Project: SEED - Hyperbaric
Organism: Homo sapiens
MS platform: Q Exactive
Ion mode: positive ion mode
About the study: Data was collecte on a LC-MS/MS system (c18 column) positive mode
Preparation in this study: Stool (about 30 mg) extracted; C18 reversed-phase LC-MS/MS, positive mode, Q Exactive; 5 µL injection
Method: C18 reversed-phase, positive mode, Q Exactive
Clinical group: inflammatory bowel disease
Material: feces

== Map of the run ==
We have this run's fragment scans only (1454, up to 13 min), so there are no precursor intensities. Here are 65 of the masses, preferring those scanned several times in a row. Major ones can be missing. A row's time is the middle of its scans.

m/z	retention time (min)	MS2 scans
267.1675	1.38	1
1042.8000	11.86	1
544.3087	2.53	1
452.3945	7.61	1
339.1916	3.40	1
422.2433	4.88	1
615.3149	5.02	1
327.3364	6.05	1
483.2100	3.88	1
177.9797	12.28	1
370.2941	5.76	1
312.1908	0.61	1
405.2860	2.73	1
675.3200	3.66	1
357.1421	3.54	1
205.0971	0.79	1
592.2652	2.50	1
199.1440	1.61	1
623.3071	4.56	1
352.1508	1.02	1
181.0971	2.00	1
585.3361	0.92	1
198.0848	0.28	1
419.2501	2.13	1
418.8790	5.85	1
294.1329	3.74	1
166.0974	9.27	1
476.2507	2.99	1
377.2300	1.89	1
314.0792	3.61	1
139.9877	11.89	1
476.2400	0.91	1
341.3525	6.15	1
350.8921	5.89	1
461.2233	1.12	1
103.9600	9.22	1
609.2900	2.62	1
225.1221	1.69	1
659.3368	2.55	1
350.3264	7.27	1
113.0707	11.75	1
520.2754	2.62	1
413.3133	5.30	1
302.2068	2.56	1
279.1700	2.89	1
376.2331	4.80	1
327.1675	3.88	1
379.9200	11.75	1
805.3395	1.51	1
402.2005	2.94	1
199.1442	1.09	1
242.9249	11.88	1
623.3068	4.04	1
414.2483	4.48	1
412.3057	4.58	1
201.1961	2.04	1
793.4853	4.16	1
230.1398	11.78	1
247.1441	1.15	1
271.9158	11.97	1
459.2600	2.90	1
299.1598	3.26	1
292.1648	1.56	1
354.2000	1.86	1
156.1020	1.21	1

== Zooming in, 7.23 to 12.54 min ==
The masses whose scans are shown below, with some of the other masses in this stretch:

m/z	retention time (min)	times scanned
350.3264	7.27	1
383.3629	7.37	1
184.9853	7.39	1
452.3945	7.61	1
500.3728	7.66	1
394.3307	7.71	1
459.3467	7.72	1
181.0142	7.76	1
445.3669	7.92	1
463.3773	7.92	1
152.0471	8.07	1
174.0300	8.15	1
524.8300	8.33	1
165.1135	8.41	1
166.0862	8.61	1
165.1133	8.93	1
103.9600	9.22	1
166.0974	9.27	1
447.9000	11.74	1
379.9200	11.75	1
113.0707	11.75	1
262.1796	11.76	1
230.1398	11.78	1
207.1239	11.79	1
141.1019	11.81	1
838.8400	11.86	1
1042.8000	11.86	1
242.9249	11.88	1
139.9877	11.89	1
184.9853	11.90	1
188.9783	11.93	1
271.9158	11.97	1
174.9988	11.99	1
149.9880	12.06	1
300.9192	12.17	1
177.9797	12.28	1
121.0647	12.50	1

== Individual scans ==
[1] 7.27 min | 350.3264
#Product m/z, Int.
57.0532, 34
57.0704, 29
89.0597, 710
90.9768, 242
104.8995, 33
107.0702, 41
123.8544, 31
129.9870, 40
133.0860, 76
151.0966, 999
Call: Ion C19H44NO4+, likely [M+NH4]+ of C19H40O4; structure open. Confidence 0.94.
Chance of each structure for C19H40O4 [M+NH4]+: 2-[2-(2-tridecoxyethoxy)ethoxy]ethanol, CCCCCCCCCCCCCOCCOCCOCCO: 0.50; 2-[2-(2-tridecan-2-yloxyethoxy)ethoxy]ethanol, CCCCCCCCCCCC(C)OCCOCCOCCO: 0.09; other: 0.41
Fragment ions: 107.0702 C4H11O3+; 151.0966 C6H15O4+

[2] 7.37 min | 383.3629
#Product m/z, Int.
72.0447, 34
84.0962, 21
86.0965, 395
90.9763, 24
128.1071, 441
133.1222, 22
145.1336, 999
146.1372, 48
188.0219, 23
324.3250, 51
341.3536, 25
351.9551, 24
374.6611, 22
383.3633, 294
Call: Ion C23H47N2O2+, likely [M+H]+ of C23H46N2O2; structure open. Confidence 0.99.
Chance of each structure for C23H46N2O2 [M+H]+: CCCCCCCCCCCCCCCC(=O)NCCCCCNC(C)=O (in silico): 0.19; other: 0.81
Fragment ions: 86.0965 C5H12N+; 128.1071 C7H14NO+; 145.1336 C7H17N2O+; 324.3250 C21H42NO+ (loss of C2H5NO); 383.3633 C23H47N2O2+ precursor

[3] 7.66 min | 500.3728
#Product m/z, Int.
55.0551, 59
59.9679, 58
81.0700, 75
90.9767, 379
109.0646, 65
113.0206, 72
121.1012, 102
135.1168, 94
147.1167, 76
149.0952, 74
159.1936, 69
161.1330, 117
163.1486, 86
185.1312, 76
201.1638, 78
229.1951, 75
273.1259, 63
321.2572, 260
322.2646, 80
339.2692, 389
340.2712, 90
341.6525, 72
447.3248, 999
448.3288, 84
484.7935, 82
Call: Composition C31H50NO4+; not identified further. Confidence 0.96.
Chance of each structure for C31H46O4 [M+NH4]+: C=C1C(=CC=C2CCCC3(C)C2CCC3C(C)CC2OC(=O)C(=C)C2CCC)CC(O)C(C)C1O: 0.19; C=C1C(=CC=C2CCCC3(C)C2CCC3C(C)CC2OC(=O)C(=C)C2CC(C)C)CC(O)CC1O: 0.17; C=C1C(=CC=C2CCCC3(C)C2CCC3C(C)CC2OC(=O)C(=C)C2CCCC)CC(O)CC1O: 0.16; other: 0.48
Fragment ions: 55.0551 C4H7+; 81.0700 C6H9+; 109.0646 C7H9O+; 121.1012 C9H13+; 135.1168 C10H15+; 147.1167 C11H15+; 149.0952 C10H13O+; 161.1330 C12H17+; 163.1486 C12H19+; 201.1638 C15H21+; 229.1951 C17H25+; 321.2572 C24H33+; 339.2692 C24H35O+; 447.3248 C31H43O2+ (loss of 2 H2O + NH3)

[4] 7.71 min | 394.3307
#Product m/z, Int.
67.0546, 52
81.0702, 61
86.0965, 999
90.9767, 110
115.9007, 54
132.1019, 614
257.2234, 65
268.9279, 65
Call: Probably FA 18:2 amide of leucine, C24H43NO3, as [M+H]+. Confidence 0.82.
Fragment ions: 67.0546 C5H7+; 81.0702 C6H9+; 86.0965 C5H12N+; 132.1019 C6H14NO2+

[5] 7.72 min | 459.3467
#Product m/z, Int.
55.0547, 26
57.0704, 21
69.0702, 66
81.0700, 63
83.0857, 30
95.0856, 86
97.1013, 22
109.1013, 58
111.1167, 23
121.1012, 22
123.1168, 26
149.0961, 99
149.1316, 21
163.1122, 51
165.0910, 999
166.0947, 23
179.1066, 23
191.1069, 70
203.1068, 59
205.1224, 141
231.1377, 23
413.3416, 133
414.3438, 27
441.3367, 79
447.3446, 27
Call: Composition C29H47O4+; not identified further. Confidence 1.00. Class: Prenol lipids.
Fragment ions: 69.0702 C5H9+; 81.0700 C6H9+; 95.0856 C7H11+; 109.1013 C8H13+; 149.0961 C10H13O+; 163.1122 C11H15O+; 165.0910 C10H13O2+; 191.1069 C12H15O2+; 203.1068 C13H15O2+; 205.1224 C13H17O2+; 413.3416 C28H45O2+ (loss of CH2O2); 441.3367 C29H45O3+ (loss of H2O)

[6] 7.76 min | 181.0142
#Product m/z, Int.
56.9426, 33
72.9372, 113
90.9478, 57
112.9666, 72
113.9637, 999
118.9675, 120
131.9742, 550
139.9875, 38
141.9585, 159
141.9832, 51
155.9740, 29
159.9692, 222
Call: Likely inorganic or metal-containing ion. Confidence 0.80.

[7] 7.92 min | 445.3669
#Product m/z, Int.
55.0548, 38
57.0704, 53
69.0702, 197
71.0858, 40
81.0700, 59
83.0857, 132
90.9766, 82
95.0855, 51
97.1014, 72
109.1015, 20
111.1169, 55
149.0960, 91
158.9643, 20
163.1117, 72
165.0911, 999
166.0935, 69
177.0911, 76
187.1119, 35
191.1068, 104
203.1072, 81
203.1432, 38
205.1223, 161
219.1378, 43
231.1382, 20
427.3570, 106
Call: Ion C29H49O3+, likely [M+H]+ of C29H48O3; structure open. Confidence 0.84. Class: Prenol lipids.
Chance of each structure for C29H48O3 [M+H]+: Cc1c(C)c2c(c(C)c1O)CC(=O)C(C)(CCCC(C)CCCC(C)CCCC(C)C)O2: 0.17; Cc1c(C)c2c(c(C)c1O)CCC(C)(CCCC(C)CCCC(C)CCCC1(C)CO1)O2 (in silico): 0.06; other: 0.77
Fragment ions: 57.0704 C4H9+; 69.0702 C5H9+; 71.0858 C5H11+; 81.0700 C6H9+; 83.0857 C6H11+; 95.0855 C7H11+; 97.1014 C7H13+; 111.1169 C8H15+; 149.0960 C10H13O+; 163.1117 C11H15O+; 165.0911 C10H13O2+; 177.0911 C11H13O2+; 191.1068 C12H15O2+; 203.1072 C13H15O2+; 205.1223 C13H17O2+; 219.1378 C14H19O2+; 427.3570 C29H47O2+ (loss of H2O)

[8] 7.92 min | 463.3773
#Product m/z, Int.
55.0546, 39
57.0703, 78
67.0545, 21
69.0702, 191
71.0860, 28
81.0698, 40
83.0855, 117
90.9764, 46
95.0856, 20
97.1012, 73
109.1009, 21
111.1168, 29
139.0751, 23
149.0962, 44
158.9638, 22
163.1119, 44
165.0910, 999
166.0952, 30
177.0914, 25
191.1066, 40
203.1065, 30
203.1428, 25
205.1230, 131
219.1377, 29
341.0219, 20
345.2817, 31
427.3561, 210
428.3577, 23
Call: Tentatively Cc1c(C)c2c(c(C)c1O)CCC(C)(CCCC(C)CCCC(C)(O)CCCC(C)(C)O)O2 or a related isomer (C29H50O4, [M+H]+). Confidence 0.51.
Chance of each structure for C29H50O4 [M+H]+: Cc1c(C)c2c(c(C)c1O)CCC(C)(CCCC(C)CCCC(C)(O)CCCC(C)(C)O)O2: 0.15; Cc1c(C)c2c(c(C)c1O)CCC(C)(CCCC(C)CC(O)CC(C)CCCC(C)(C)O)O2: 0.05; other: 0.80
Fragment ions: 57.0703 C4H9+; 69.0702 C5H9+; 81.0698 C6H9+; 83.0855 C6H11+; 97.1012 C7H13+; 149.0962 C10H13O+; 163.1119 C11H15O+; 165.0910 C10H13O2+; 191.1066 C12H15O2+; 205.1230 C13H17O2+; 427.3561 C29H47O2+ (loss of 2 H2O)

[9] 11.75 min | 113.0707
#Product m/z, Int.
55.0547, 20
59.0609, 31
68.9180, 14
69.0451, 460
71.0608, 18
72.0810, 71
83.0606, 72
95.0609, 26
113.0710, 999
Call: Composition C5H9N2O+; not identified further. Confidence 1.00. Class: Azoles.
Fragment ions: 55.0547 C4H7+ (loss of CH2N2O); 59.0609 C2H7N2+ (loss of C3H2O); 69.0451 C3H5N2+ (loss of C2H4O); 83.0606 C4H7N2+ (loss of CH2O); 95.0609 C5H7N2+ (loss of H2O); 113.0710 C5H9N2O+ precursor

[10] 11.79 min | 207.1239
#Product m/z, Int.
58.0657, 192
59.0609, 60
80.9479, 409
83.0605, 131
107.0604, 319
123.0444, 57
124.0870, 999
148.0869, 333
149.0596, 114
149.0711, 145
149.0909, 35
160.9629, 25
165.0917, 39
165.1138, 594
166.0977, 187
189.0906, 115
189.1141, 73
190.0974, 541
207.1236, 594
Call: Composition C10H15N4O+; not identified further. Confidence 0.99.
Fragment ions: 58.0657 C3H8N+; 59.0609 C2H7N2+; 83.0605 C4H7N2+; 107.0604 C6H7N2+; 124.0870 C6H10N3+ (loss of C4H5NO); 148.0869 C8H10N3+ (loss of C2H5NO); 149.0711 C8H9N2O+ (loss of C2H6N2); 165.1138 C8H13N4+ (loss of C2H2O); 166.0977 C8H12N3O+ (loss of C2H3N); 189.0906 C10H11N3O+•; 189.1141 C10H13N4+ (loss of H2O); 190.0974 C10H12N3O+ (loss of NH3); 207.1236 C10H15N4O+ precursor

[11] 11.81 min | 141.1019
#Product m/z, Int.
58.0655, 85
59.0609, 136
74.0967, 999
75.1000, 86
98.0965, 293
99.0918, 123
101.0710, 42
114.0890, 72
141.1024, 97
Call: Ion C7H13N2O+, likely [M+H]+ of C7H12N2O; structure open. Confidence 0.93.
Fragment ions: 58.0655 C3H8N+ (loss of C4H5NO); 59.0609 C2H7N2+ (loss of C5H6O); 74.0967 C4H12N+ (loss of C3HNO); 98.0965 C6H12N+ (loss of HNCO); 99.0918 C5H11N2+ (loss of C2H2O); 101.0710 C4H9N2O+ (loss of C3H4); 141.1024 C7H13N2O+ precursor

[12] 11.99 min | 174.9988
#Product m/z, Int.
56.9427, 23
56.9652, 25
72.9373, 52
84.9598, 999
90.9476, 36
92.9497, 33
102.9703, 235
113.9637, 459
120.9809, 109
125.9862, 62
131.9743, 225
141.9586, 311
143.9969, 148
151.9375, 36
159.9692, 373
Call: Likely inorganic or metal-containing ion. Confidence 0.80.

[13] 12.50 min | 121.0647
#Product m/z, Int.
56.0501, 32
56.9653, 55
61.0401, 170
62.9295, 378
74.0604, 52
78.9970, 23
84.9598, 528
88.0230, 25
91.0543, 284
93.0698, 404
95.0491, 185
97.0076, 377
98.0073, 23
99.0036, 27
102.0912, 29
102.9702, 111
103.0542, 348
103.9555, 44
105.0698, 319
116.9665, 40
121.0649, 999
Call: Composition C8H9O+; not identified further.

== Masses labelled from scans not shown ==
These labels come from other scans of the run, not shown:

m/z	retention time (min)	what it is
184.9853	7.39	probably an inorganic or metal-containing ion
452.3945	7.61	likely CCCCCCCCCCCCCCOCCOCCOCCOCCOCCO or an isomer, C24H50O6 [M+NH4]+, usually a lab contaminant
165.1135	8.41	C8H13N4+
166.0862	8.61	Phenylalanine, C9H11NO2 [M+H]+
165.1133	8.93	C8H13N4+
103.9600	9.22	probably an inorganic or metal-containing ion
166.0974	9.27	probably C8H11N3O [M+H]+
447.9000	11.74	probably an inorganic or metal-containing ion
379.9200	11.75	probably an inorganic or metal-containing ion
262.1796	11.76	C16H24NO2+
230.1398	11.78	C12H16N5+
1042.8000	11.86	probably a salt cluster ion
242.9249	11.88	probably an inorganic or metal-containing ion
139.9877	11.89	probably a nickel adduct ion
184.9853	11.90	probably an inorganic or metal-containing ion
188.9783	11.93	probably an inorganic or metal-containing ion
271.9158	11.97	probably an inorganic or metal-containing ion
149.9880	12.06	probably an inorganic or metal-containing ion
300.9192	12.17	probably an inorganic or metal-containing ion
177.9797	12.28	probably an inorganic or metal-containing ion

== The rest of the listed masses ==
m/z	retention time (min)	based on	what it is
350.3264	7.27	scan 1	probably C19H40O4 [M+NH4]+
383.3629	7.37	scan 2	probably C23H46N2O2 [M+H]+
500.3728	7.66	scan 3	C31H50NO4+
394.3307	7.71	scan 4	likely FA 18:2 amide of leucine, C24H43NO3 [M+H]+
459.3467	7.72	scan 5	C29H47O4+
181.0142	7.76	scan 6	probably an inorganic or metal-containing ion
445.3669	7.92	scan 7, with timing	probably [M+H-H2O]+ of the molecule that gives 463.3773 (C29H50O4)
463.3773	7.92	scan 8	tentatively Cc1c(C)c2c(c(C)c1O)CCC(C)(CCCC(C)CCCC(C)(O)CCCC(C)(C)O)O2 or an isomer, C29H50O4 [M+H]+
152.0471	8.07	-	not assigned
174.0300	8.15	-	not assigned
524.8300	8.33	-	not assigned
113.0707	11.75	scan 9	C5H9N2O+
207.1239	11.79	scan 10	C10H15N4O+
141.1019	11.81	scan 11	probably C7H12N2O [M+H]+
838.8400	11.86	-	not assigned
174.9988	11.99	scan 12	probably an inorganic or metal-containing ion
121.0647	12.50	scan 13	probably C8H9O+

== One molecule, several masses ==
- At 7.92 min, 2 masses probably come from one molecule, tentatively Cc1c(C)c2c(c(C)c1O)CCC(C)(CCCC(C)CCCC(C)(O)CCCC(C)(C)O)O2 or an isomer (C29H50O4): 463.3773 [M+H]+ and 445.3669 [M+H-H2O]+.